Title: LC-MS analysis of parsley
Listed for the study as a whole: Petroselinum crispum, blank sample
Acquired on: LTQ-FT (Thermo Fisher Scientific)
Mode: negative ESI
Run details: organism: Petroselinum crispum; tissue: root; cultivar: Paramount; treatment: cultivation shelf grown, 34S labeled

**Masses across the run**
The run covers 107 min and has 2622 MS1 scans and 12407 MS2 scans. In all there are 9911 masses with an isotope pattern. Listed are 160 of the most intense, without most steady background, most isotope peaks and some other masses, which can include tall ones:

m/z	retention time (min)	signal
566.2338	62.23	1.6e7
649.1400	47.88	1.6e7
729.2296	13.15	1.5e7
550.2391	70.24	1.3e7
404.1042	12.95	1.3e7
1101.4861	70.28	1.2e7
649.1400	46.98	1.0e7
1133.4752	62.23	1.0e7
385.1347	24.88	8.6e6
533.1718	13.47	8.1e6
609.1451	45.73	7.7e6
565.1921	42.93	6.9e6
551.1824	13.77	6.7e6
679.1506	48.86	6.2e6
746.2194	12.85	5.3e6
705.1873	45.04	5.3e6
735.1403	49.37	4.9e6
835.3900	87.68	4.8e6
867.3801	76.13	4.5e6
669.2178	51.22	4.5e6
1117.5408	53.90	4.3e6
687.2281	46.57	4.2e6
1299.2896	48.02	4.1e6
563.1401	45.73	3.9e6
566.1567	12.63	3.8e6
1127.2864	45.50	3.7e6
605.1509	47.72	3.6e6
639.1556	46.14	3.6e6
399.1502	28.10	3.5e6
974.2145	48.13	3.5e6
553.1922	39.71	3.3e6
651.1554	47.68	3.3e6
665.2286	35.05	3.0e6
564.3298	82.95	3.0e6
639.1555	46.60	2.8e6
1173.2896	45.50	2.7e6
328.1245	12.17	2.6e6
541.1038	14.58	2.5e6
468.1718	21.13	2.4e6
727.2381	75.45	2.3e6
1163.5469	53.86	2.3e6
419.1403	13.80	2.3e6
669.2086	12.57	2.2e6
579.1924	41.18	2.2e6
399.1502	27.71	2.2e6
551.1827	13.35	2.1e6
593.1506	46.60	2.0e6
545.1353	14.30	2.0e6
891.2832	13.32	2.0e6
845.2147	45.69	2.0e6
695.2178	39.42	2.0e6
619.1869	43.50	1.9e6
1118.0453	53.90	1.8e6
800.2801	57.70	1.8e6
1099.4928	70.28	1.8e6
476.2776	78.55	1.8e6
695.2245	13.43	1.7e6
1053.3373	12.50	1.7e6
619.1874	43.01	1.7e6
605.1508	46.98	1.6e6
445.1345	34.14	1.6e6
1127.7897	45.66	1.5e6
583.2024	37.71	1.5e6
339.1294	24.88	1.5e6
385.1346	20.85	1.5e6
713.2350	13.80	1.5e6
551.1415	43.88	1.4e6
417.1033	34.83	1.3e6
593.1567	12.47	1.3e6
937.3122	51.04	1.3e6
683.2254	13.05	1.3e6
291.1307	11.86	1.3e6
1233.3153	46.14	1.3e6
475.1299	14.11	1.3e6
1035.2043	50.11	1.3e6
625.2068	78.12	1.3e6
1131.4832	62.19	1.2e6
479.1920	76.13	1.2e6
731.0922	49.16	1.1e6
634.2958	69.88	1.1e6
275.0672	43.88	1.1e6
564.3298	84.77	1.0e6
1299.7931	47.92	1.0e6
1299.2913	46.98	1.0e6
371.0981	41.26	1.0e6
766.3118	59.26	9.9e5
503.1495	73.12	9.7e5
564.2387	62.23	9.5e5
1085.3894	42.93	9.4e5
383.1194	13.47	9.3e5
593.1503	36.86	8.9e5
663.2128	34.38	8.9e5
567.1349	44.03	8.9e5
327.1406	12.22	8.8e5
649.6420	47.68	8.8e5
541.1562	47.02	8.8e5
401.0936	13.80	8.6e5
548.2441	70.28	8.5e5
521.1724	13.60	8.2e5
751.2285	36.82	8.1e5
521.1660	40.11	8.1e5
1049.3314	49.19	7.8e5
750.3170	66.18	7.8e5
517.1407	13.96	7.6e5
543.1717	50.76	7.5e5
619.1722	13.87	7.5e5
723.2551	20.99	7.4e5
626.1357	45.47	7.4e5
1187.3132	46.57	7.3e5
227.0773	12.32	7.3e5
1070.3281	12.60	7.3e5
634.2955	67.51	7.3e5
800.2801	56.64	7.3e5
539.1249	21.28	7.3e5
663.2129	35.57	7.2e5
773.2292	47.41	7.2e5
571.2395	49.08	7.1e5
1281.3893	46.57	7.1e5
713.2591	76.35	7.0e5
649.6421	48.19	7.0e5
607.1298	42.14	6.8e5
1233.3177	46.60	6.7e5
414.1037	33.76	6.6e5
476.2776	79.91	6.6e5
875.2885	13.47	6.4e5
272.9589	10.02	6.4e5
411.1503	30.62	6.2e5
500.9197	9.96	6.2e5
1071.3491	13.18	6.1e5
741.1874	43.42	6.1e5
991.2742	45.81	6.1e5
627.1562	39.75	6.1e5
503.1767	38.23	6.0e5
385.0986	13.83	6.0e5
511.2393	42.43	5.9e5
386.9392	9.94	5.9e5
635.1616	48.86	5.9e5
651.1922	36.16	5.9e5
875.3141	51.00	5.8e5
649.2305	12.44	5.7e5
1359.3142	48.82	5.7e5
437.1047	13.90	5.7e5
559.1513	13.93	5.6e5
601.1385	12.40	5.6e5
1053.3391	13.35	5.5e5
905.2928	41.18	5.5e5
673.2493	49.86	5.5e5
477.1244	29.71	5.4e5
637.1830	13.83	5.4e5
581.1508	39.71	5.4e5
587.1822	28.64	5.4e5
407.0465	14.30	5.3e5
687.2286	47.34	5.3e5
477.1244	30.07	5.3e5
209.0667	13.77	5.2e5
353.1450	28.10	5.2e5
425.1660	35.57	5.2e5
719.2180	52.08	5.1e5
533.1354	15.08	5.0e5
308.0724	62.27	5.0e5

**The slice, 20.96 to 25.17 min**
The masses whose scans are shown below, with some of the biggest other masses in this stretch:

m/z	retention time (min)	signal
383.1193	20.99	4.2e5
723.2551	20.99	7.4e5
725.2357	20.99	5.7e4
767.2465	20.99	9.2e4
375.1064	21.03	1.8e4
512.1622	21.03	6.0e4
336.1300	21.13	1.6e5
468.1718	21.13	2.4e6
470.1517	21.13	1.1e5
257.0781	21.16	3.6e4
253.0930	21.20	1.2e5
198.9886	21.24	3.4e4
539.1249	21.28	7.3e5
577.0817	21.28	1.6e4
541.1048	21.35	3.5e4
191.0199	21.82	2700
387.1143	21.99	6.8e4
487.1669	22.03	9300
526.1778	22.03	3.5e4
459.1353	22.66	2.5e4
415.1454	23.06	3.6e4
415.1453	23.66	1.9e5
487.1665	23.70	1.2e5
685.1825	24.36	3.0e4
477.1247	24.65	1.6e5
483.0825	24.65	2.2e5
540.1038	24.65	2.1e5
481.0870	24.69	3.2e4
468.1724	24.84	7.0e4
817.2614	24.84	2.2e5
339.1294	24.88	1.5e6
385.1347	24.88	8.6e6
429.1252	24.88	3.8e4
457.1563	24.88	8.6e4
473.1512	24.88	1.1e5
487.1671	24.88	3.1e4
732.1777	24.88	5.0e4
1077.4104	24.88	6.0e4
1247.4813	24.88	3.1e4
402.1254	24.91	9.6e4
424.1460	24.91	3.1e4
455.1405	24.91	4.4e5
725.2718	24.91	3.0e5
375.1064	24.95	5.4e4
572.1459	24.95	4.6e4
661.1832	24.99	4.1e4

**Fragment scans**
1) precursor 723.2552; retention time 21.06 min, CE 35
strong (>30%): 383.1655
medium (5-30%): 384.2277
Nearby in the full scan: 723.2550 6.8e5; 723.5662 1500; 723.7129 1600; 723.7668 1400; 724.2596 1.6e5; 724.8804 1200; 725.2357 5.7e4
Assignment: Candidate ion formulas, none certain: C40H39N2O11- 0.23.

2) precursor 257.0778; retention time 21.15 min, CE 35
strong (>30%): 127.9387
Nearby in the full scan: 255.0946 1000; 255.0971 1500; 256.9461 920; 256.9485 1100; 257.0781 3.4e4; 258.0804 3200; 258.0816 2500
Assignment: Tentative composition C10H13N2O6-. A better scan would help confirm this. Some main peaks are unassigned, so the spectrum may be mixed.

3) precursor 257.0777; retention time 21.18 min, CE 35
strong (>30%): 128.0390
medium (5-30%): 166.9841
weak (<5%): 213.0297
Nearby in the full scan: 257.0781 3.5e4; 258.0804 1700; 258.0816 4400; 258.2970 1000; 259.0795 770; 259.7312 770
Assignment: Tentative composition C10H13N2O6-. (p = 0.83)

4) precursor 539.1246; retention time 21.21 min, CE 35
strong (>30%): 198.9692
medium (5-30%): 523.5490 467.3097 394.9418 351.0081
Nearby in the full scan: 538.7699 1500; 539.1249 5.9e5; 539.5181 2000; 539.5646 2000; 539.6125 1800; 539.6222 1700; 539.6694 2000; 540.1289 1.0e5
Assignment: Candidate ion formulas, none certain: C25H23N4O8S- 0.15.

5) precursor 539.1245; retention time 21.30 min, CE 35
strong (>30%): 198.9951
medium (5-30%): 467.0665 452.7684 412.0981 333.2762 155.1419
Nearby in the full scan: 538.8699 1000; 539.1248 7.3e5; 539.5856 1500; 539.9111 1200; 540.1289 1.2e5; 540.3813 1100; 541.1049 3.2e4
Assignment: Candidate ion formulas, none certain: C14H28N4O16P- 0.68. If C14H28N4O16P-: fragment formulas: 467.0665 C10H20N4O15P-, 412.0981 C9H23N3O13P-.

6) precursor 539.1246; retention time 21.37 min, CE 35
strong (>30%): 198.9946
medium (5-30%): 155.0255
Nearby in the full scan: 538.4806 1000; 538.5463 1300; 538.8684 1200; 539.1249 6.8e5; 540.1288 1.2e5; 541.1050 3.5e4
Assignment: Candidate ion formulas, none certain: C25H23N4O8S- 0.09.

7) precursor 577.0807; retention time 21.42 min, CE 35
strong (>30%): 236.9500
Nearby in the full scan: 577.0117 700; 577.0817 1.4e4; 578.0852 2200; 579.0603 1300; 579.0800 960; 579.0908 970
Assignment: Likely inorganic or metal-containing ion. (p = 0.65)

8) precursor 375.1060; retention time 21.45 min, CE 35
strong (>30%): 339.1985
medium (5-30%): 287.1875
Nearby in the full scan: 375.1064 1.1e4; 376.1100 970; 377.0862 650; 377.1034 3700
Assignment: Tentative composition C13H24ClO10-. This ion alone may not settle the call. Some main peaks are unassigned, so the spectrum may be mixed.

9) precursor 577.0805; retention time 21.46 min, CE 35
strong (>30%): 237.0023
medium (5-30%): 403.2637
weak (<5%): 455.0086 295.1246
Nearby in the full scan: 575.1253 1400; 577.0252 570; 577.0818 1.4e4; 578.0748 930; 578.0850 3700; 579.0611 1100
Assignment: Candidate ion formulas, none certain: C29H23O9P2- 0.10.

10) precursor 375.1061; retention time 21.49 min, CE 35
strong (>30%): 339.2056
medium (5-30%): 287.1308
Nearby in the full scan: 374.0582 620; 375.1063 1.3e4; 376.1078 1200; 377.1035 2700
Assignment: Tentative composition C13H24ClO10-. This ion alone may not settle the call. Some main peaks are unassigned, so the spectrum may be mixed.

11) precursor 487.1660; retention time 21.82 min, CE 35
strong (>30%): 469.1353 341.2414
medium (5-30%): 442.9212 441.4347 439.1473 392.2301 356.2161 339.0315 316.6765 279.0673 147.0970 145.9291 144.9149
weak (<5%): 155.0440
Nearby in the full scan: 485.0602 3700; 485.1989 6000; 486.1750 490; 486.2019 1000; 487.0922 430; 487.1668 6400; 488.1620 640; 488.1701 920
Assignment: Tentative composition C18H31O15-. A better scan would help confirm this. Some main peaks are unassigned, so the spectrum may be mixed.

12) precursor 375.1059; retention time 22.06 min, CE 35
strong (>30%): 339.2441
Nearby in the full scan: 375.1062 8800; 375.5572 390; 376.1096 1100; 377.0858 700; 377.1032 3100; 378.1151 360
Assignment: Tentative composition C13H24ClO10-. This ion alone may not settle the call. Some main peaks are unassigned, so the spectrum may be mixed.

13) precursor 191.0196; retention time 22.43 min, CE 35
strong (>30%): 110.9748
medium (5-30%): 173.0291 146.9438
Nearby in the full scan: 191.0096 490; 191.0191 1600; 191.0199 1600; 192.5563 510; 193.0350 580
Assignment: Likely inorganic or metal-containing ion. (p = 0.65) The spectrum may be mixed.

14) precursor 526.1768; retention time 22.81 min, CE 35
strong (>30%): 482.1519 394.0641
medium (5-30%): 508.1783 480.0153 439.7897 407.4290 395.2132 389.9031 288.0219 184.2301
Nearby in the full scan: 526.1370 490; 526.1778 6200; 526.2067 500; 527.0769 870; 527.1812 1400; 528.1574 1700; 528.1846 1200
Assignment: Candidate ion formulas, none certain: C20H32NO15- 0.81. If C20H32NO15-: fragment formulas: 482.1519 C18H28NO14-, 394.0641 C13H16NO13-, 288.0219 C6H10NO12-.

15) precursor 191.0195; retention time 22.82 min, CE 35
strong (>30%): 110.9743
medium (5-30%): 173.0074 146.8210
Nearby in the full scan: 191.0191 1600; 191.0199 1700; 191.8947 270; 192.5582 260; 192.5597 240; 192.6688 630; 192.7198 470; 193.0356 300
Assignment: Tentative composition C6H7O7-. Some main peaks are unassigned, so the spectrum may be mixed.

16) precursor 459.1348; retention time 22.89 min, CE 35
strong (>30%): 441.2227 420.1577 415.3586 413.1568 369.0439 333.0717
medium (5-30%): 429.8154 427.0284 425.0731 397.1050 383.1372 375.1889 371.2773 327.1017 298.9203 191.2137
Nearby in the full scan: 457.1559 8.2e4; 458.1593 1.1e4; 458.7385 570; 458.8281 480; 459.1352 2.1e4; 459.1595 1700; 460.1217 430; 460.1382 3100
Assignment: Candidate ion formulas, none certain: C22H24FN4O2S2- 0.09.

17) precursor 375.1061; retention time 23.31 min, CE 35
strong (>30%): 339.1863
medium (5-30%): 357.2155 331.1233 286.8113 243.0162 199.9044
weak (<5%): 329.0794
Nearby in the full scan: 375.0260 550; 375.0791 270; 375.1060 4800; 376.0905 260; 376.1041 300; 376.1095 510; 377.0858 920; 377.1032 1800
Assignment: Tentative composition C13H24ClO10-. This ion alone may not settle the call. Some main peaks are unassigned, so the spectrum may be mixed.

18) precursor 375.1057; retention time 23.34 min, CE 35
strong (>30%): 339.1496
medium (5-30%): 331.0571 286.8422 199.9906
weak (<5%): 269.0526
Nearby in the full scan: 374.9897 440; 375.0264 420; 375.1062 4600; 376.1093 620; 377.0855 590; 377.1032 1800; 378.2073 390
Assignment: Tentative composition C13H24ClO10-. This ion alone may not settle the call. Some main peaks are unassigned, so the spectrum may be mixed.

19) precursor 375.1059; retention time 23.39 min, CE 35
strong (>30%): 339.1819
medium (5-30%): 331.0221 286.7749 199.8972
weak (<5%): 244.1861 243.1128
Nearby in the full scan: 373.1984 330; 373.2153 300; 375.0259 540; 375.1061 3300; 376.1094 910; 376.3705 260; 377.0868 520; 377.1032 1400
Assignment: Tentative composition C13H24ClO10-. This ion alone may not settle the call. Some main peaks are unassigned, so the spectrum may be mixed.

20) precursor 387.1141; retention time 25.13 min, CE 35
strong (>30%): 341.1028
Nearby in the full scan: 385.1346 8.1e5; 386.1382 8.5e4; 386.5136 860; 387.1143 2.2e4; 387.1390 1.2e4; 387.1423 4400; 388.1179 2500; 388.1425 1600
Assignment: Tentative composition C13H23O13-. Some main peaks are unassigned, so the spectrum may be mixed.

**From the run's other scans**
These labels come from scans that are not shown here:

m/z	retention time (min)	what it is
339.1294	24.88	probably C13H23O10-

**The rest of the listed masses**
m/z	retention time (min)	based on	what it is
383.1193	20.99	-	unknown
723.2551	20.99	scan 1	unknown
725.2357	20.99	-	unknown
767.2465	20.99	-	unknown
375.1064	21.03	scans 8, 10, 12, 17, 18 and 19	tentatively C13H24ClO10- (the spectrum may be mixed)
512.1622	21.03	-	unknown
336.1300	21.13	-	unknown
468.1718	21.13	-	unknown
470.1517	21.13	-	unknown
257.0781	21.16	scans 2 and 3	tentatively C10H13N2O6- (the spectrum may be mixed)
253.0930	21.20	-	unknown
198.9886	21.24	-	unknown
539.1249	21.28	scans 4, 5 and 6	unknown
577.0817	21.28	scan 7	probably an inorganic or metal-containing ion
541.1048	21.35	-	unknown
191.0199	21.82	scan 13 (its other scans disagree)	probably an inorganic or metal-containing ion
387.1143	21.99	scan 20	tentatively C13H23O13- (the spectrum may be mixed)
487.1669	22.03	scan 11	tentatively C18H31O15- (the spectrum may be mixed)
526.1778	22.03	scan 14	unknown
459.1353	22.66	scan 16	unknown
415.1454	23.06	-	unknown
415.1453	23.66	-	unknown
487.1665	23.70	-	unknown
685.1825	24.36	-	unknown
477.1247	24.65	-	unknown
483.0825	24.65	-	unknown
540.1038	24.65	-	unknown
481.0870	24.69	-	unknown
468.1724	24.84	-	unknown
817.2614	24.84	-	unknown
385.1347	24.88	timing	probably [M+HCOO]- of the molecule that gives 339.1294 (C13H24O10)
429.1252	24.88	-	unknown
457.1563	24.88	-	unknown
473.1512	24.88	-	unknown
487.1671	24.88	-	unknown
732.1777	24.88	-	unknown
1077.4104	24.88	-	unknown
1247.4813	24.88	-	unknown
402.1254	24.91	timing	probably [M+NO3]- of the molecule that gives 339.1294 (C13H24O10)
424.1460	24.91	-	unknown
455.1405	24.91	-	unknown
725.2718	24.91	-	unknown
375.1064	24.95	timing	probably [M+Cl]- of the molecule that gives 339.1294 (C13H24O10)
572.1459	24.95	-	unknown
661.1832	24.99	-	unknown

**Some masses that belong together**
- At 24.88 min, 4 masses probably come from one molecule, C13H24O10: 339.1294 [M-H]-, 385.1347 [M+HCOO]-, 375.1064 [M+Cl]- and 402.1254 [M+NO3]-.